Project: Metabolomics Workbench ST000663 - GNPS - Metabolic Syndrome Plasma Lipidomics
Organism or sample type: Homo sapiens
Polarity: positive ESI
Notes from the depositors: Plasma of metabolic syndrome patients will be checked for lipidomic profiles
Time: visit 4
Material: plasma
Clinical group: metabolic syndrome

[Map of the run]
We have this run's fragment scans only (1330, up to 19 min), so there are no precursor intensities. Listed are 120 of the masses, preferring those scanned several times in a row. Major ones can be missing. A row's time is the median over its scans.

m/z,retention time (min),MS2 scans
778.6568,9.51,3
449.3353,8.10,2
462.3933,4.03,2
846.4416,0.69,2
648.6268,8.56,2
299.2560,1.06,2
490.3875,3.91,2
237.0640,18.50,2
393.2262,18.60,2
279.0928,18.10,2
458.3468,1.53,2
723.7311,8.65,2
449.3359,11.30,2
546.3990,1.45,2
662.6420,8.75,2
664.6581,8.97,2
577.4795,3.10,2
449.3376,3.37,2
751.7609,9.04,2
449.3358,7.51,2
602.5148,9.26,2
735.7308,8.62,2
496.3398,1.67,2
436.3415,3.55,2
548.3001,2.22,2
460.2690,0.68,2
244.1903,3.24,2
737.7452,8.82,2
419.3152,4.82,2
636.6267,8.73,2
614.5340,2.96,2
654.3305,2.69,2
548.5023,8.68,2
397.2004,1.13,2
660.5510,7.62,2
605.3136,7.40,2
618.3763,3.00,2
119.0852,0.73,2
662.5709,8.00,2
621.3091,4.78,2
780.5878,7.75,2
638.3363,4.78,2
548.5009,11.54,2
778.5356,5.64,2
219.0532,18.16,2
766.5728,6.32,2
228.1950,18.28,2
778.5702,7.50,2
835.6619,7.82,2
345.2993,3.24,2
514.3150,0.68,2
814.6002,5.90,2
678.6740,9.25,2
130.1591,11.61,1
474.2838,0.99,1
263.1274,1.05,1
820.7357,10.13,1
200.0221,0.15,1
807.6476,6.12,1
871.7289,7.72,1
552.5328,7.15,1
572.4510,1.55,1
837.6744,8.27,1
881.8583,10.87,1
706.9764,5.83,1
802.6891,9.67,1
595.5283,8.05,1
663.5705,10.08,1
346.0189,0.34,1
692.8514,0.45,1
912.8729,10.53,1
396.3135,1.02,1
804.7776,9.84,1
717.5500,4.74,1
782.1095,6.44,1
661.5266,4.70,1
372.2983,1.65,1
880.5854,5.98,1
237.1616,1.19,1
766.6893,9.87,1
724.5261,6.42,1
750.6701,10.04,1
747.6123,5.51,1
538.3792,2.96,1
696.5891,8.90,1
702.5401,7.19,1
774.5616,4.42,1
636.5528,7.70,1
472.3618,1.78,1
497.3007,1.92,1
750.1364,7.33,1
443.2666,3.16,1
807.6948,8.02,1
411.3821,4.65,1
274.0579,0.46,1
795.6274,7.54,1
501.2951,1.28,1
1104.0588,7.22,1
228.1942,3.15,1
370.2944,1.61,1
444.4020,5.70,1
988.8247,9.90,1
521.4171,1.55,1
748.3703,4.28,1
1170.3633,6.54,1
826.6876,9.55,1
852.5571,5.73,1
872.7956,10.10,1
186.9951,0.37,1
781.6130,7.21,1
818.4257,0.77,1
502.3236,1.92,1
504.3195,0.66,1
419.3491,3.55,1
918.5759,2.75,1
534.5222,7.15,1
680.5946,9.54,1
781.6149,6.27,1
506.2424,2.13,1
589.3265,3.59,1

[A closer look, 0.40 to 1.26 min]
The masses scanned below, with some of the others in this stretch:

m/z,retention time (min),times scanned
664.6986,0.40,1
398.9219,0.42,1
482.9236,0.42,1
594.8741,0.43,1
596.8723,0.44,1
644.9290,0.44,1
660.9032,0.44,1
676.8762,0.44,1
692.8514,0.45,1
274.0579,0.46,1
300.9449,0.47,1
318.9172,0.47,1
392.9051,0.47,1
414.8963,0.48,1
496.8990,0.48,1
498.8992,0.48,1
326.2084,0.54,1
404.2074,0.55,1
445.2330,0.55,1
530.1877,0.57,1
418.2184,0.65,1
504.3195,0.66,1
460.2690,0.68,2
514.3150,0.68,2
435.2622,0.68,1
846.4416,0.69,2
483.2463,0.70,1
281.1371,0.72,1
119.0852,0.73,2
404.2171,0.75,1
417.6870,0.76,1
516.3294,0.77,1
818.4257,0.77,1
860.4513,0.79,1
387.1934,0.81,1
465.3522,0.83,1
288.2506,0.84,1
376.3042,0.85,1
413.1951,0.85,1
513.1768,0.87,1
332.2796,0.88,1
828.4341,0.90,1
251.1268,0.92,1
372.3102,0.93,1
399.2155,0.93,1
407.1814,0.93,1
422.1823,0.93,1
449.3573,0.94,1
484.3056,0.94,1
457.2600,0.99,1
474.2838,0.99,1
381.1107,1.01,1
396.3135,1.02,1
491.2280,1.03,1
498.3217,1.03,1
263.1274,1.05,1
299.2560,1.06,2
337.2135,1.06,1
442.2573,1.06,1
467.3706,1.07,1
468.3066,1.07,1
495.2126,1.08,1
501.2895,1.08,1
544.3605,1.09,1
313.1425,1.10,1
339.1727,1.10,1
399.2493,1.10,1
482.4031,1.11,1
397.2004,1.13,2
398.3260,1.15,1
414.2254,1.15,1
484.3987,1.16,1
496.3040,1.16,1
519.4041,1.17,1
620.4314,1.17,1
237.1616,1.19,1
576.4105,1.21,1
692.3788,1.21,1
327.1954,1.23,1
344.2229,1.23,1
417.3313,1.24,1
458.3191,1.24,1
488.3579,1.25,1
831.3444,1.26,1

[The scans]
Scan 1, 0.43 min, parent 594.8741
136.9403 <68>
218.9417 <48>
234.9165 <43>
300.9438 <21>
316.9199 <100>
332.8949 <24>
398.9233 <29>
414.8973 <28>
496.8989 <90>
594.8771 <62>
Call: Reads as inorganic or metal-containing ion. Confidence 0.80.

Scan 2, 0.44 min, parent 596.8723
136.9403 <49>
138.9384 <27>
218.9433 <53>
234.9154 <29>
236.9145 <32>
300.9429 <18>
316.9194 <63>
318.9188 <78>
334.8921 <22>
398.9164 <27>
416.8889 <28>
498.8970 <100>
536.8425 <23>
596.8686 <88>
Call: Reads as inorganic or metal-containing ion. Confidence 0.80.

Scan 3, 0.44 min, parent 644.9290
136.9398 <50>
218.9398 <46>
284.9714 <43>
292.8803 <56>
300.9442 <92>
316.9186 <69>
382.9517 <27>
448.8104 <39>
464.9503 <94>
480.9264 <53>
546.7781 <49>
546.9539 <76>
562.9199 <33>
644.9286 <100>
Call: Reads as inorganic or metal-containing ion. Confidence 0.80.

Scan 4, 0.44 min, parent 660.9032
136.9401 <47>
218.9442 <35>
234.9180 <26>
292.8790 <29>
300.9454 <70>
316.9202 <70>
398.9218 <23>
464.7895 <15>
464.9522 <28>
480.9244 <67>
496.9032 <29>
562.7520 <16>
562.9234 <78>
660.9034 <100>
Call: Reads as inorganic or metal-containing ion. Confidence 0.80.

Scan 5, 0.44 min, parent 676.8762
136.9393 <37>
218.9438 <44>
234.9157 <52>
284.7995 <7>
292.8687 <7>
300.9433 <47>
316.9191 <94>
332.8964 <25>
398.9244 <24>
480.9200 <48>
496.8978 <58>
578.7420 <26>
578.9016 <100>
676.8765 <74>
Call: Reads as inorganic or metal-containing ion. Confidence 0.80.

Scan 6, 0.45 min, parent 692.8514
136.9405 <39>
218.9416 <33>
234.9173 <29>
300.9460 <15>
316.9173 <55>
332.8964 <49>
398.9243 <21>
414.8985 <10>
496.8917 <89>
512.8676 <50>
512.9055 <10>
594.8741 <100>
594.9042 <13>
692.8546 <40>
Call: Reads as inorganic or metal-containing ion. Confidence 0.80.

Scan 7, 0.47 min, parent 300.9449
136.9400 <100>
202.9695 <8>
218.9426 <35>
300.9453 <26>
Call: Reads as inorganic or metal-containing ion. Confidence 0.80.

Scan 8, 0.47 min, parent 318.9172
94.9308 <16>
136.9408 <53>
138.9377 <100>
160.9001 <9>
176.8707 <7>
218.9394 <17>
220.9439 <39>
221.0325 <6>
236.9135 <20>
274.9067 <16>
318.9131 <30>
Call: Reads as inorganic or metal-containing ion. Confidence 0.80.

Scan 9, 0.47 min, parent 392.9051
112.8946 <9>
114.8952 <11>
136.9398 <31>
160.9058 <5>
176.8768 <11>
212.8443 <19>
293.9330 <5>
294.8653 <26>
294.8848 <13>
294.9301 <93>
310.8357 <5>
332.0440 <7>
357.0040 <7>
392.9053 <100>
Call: Reads as inorganic or metal-containing ion. A better scan would help confirm this. Confidence 0.77.

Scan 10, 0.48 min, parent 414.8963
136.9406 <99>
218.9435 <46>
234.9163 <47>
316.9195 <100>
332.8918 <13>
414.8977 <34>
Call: Reads as inorganic or metal-containing ion. Confidence 0.80.

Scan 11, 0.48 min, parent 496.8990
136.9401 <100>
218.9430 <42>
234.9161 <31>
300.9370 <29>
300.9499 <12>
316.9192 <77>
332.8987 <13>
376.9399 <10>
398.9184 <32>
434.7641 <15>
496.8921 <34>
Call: Reads as inorganic or metal-containing ion. Confidence 0.80.

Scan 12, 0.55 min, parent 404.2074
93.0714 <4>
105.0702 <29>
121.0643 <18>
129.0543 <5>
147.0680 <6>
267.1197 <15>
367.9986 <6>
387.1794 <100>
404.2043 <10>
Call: Likely formula C22H26O6 ([M+NH4]+, ion C22H30NO6+). Confidence 0.99.
Chance of each structure for C22H26O6 [M+NH4]+:
  Cc1ccc(C2OC3COC(c4ccc(C)cc4)OC3C(C(O)CO)O2)cc1 0.47
  Cc1cccc(C2OC3COC(c4cccc(C)c4)OC3C(C(O)CO)O2)c1 0.06
  Cc1ccccc1C1OC2COC(c3ccccc3C)OC2C(C(O)CO)O1 0.05
  Cc1ccc(C2OCC(C3OC(c4ccc(C)cc4)OC3C(O)CO)O2)cc1 0.04
  none of these 0.38

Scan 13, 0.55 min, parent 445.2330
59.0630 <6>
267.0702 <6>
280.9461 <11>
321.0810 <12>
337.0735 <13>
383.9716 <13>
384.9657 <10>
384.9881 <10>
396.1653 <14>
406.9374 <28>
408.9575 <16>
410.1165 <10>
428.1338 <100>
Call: Composition C24H33N2O6+; not identified further. Another ion of the same compound would help confirm this. Much of the strong signal is not assigned to this ion.

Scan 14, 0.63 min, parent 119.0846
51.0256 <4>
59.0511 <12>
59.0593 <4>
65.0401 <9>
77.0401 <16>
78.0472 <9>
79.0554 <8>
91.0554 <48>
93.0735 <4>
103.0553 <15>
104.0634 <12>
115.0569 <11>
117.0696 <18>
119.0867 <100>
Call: Composition C9H11+; not identified further. Confidence 1.00. Class: Benzene and substituted derivatives.

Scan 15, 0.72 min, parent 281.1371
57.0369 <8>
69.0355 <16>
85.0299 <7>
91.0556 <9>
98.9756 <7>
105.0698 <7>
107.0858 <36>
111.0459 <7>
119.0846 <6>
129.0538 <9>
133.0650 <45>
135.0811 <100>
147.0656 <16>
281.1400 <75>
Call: Composition C15H21O5+; not identified further. Confidence 0.99.

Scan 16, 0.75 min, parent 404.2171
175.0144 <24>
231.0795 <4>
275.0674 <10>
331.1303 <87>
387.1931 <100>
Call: Reads as metal adduct ion. Confidence 0.57.

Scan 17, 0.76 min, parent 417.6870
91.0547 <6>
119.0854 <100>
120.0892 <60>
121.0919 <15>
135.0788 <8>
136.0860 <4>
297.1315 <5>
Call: Low-mass fragments fit 119.0854 C9H11+, 91.0547 C7H7+.

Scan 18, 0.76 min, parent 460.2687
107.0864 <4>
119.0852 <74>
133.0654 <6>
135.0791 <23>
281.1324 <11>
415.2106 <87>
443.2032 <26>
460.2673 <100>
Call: Neutral losses: C2H7N to 415.2106. Tentative composition C26H38NO6+. Confidence 0.59.

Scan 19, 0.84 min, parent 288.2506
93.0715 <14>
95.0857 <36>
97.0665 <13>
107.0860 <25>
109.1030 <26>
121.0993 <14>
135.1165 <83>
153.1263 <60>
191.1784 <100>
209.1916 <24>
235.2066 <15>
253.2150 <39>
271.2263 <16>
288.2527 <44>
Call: Composition C16H34NO3+; not identified further. Confidence 0.95.

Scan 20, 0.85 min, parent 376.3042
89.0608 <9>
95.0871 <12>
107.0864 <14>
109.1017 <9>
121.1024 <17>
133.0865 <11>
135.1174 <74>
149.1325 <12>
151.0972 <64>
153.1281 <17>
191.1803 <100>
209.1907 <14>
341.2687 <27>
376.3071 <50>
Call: Tentative composition C20H42NO5+. Confidence 0.75.

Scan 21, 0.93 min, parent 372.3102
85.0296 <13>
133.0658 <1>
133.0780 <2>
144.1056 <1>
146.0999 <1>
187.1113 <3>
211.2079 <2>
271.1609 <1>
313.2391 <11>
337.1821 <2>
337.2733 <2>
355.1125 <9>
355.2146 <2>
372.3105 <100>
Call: Composition C21H42NO4+; not identified further. Confidence 0.93. Class: Fatty Acyls.

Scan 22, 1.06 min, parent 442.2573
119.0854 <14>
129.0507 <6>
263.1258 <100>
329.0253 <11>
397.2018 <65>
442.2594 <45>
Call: Neutral losses: C2H7N to 397.2018. Tentative composition C26H36NO5+. Another ion of the same compound would help confirm this.

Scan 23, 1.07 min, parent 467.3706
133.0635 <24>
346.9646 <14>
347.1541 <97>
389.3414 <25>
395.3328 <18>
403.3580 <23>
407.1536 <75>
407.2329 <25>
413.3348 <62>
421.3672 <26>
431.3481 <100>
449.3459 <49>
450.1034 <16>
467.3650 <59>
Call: Neutral losses: CH2O2 to 421.3672, CH2O2 + H2O to 403.3580. Tentative composition C28H51O5+. A better scan would help confirm this.

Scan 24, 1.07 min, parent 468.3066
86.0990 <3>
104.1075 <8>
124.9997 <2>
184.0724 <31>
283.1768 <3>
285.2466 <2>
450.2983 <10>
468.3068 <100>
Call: lysophosphatidylcholine; LPC 14:0; C22H46NO7P; [M+H]+.

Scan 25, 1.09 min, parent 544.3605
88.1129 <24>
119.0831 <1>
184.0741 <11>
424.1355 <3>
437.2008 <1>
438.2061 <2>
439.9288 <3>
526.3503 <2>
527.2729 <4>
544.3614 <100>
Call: Low-mass fragments fit 88.1129 C5H14N+. Ranked ion formulas (unconfirmed): C32H50NO6+, score 0.77.

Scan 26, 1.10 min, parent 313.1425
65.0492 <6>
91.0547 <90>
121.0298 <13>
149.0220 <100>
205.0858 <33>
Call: Composition C19H21O4+; not identified further. Confidence 0.98. Class: Benzene and substituted derivatives. A better scan would help confirm this.

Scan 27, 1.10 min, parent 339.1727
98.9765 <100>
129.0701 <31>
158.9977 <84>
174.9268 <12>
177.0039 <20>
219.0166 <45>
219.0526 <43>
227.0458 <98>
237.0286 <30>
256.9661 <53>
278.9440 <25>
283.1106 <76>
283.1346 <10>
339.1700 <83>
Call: Neutral losses: C4H8 to 283.1106. Low-mass fragments fit 129.0701 C10H9+.

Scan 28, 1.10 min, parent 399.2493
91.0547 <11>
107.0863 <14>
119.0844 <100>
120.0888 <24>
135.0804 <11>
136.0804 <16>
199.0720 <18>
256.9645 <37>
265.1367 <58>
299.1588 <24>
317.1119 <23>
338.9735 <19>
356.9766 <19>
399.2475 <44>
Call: Composition C18H40O7P+; not identified further. A better scan would help confirm this.

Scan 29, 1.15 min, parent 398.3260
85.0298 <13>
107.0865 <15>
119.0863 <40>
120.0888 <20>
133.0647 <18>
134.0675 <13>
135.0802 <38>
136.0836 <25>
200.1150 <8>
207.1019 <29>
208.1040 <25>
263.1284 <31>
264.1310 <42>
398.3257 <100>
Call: Tentative composition C23H44NO4+.

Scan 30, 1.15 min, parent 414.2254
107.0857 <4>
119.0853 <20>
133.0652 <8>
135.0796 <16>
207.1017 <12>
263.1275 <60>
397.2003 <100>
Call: Neutral losses: NH3 to 397.2003. Likely formula C24H28O5 ([M+NH4]+, ion C24H32NO5+). Confidence 0.86.

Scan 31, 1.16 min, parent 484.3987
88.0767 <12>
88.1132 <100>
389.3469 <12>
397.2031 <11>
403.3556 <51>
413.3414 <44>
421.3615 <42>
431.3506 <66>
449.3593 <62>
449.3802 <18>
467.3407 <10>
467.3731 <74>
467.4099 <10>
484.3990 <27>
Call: Neutral losses: NH3 to 467.3731. Tentative composition C28H54NO5+. Confidence 0.69.

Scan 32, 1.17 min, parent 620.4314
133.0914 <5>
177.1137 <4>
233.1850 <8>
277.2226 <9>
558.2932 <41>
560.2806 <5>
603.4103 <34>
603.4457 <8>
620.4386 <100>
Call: Neutral losses: NH3 to 603.4103. Tentative composition C32H62NO10+.

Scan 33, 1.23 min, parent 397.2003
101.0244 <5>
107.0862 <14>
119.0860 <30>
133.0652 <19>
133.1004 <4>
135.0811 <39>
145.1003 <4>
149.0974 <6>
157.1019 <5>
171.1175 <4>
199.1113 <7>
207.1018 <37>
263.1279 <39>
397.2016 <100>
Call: Elutes with scan 30, and the two masses fit one molecule, C24H28O5, as [M+NH4]+ there and [M+H]+ here. That would make the ion C24H29O5+.
Chance of each structure for C24H30O6 [M+H-H2O]+:
  Dimethyldibenzylidene sorbitol, Cc1ccc(C2OC3COC(c4ccc(C)c(C)c4)OC3C(C(O)CO)O2)cc1C 0.10
  Cc1cc(C)cc(C2OC3COC(c4cc(C)cc(C)c4)OC3C(C(O)CO)O2)c1 0.03
  none of these 0.87

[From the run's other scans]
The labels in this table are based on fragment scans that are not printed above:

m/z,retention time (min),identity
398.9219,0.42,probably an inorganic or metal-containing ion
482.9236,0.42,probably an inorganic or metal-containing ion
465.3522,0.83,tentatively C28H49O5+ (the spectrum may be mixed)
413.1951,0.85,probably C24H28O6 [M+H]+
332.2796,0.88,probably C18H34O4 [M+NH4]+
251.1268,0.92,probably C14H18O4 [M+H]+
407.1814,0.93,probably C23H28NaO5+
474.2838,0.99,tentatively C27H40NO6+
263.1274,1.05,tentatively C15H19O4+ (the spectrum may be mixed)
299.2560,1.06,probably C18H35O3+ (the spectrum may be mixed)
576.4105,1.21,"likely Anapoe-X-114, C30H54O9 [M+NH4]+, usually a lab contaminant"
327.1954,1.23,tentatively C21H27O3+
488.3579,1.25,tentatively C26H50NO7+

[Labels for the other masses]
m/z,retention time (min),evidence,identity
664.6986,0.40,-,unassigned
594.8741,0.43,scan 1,probably an inorganic or metal-containing ion
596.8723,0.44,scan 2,probably an inorganic or metal-containing ion
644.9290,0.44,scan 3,probably an inorganic or metal-containing ion
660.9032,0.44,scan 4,probably an inorganic or metal-containing ion
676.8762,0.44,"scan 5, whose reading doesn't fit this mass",unassigned
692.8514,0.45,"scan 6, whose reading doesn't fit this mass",unassigned
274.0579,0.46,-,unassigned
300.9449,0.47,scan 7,probably an inorganic or metal-containing ion
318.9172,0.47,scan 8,probably an inorganic or metal-containing ion
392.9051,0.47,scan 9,probably an inorganic or metal-containing ion
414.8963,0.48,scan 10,probably an inorganic or metal-containing ion
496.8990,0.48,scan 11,probably an inorganic or metal-containing ion
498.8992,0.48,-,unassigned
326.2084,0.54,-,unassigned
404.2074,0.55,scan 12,probably C22H26O6 [M+NH4]+
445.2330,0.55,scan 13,probably C24H33N2O6+ (the spectrum may be mixed)
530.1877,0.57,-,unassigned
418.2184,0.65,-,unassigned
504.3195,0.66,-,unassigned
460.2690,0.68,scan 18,tentatively C26H38NO6+
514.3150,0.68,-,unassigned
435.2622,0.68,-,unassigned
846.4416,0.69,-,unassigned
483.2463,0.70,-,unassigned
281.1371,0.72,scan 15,C15H21O5+
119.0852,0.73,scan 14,C9H11+
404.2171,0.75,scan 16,probably a metal adduct ion
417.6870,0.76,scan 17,unassigned
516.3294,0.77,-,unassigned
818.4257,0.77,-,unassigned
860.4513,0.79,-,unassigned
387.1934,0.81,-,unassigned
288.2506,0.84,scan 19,C16H34NO3+
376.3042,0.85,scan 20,tentatively C20H42NO5+
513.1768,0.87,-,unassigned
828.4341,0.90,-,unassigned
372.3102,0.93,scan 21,C21H42NO4+
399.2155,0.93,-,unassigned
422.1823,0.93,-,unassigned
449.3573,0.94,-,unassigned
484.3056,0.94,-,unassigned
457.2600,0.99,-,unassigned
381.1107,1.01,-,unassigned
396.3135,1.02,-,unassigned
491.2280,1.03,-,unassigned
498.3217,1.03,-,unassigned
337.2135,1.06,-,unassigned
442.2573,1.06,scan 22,tentatively C26H36NO5+
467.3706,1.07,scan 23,tentatively C28H51O5+
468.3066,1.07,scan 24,"LPC 14:0, C22H46NO7P [M+H]+"
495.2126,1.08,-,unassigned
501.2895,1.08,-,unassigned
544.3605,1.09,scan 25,unassigned
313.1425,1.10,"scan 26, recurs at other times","probably C19H21O4+ (perhaps background, or a peak's tail)"
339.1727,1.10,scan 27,unassigned
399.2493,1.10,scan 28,probably C18H40O7P+
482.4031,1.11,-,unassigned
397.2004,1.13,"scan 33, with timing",probably [M+H]+ of the molecule that gives 414.2254 (C24H28O5)
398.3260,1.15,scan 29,tentatively C23H44NO4+
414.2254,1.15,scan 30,probably C24H28O5 [M+NH4]+
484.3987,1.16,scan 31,tentatively C28H54NO5+
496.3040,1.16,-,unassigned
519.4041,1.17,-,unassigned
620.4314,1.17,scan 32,tentatively C32H62NO10+
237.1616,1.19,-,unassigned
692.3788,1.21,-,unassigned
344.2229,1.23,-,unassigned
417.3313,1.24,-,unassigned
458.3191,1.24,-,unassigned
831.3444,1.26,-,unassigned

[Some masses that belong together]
- At 1.15 min, 2 masses probably come from one molecule, C24H28O5: 414.2254 [M+NH4]+ and 397.2004 [M+H]+.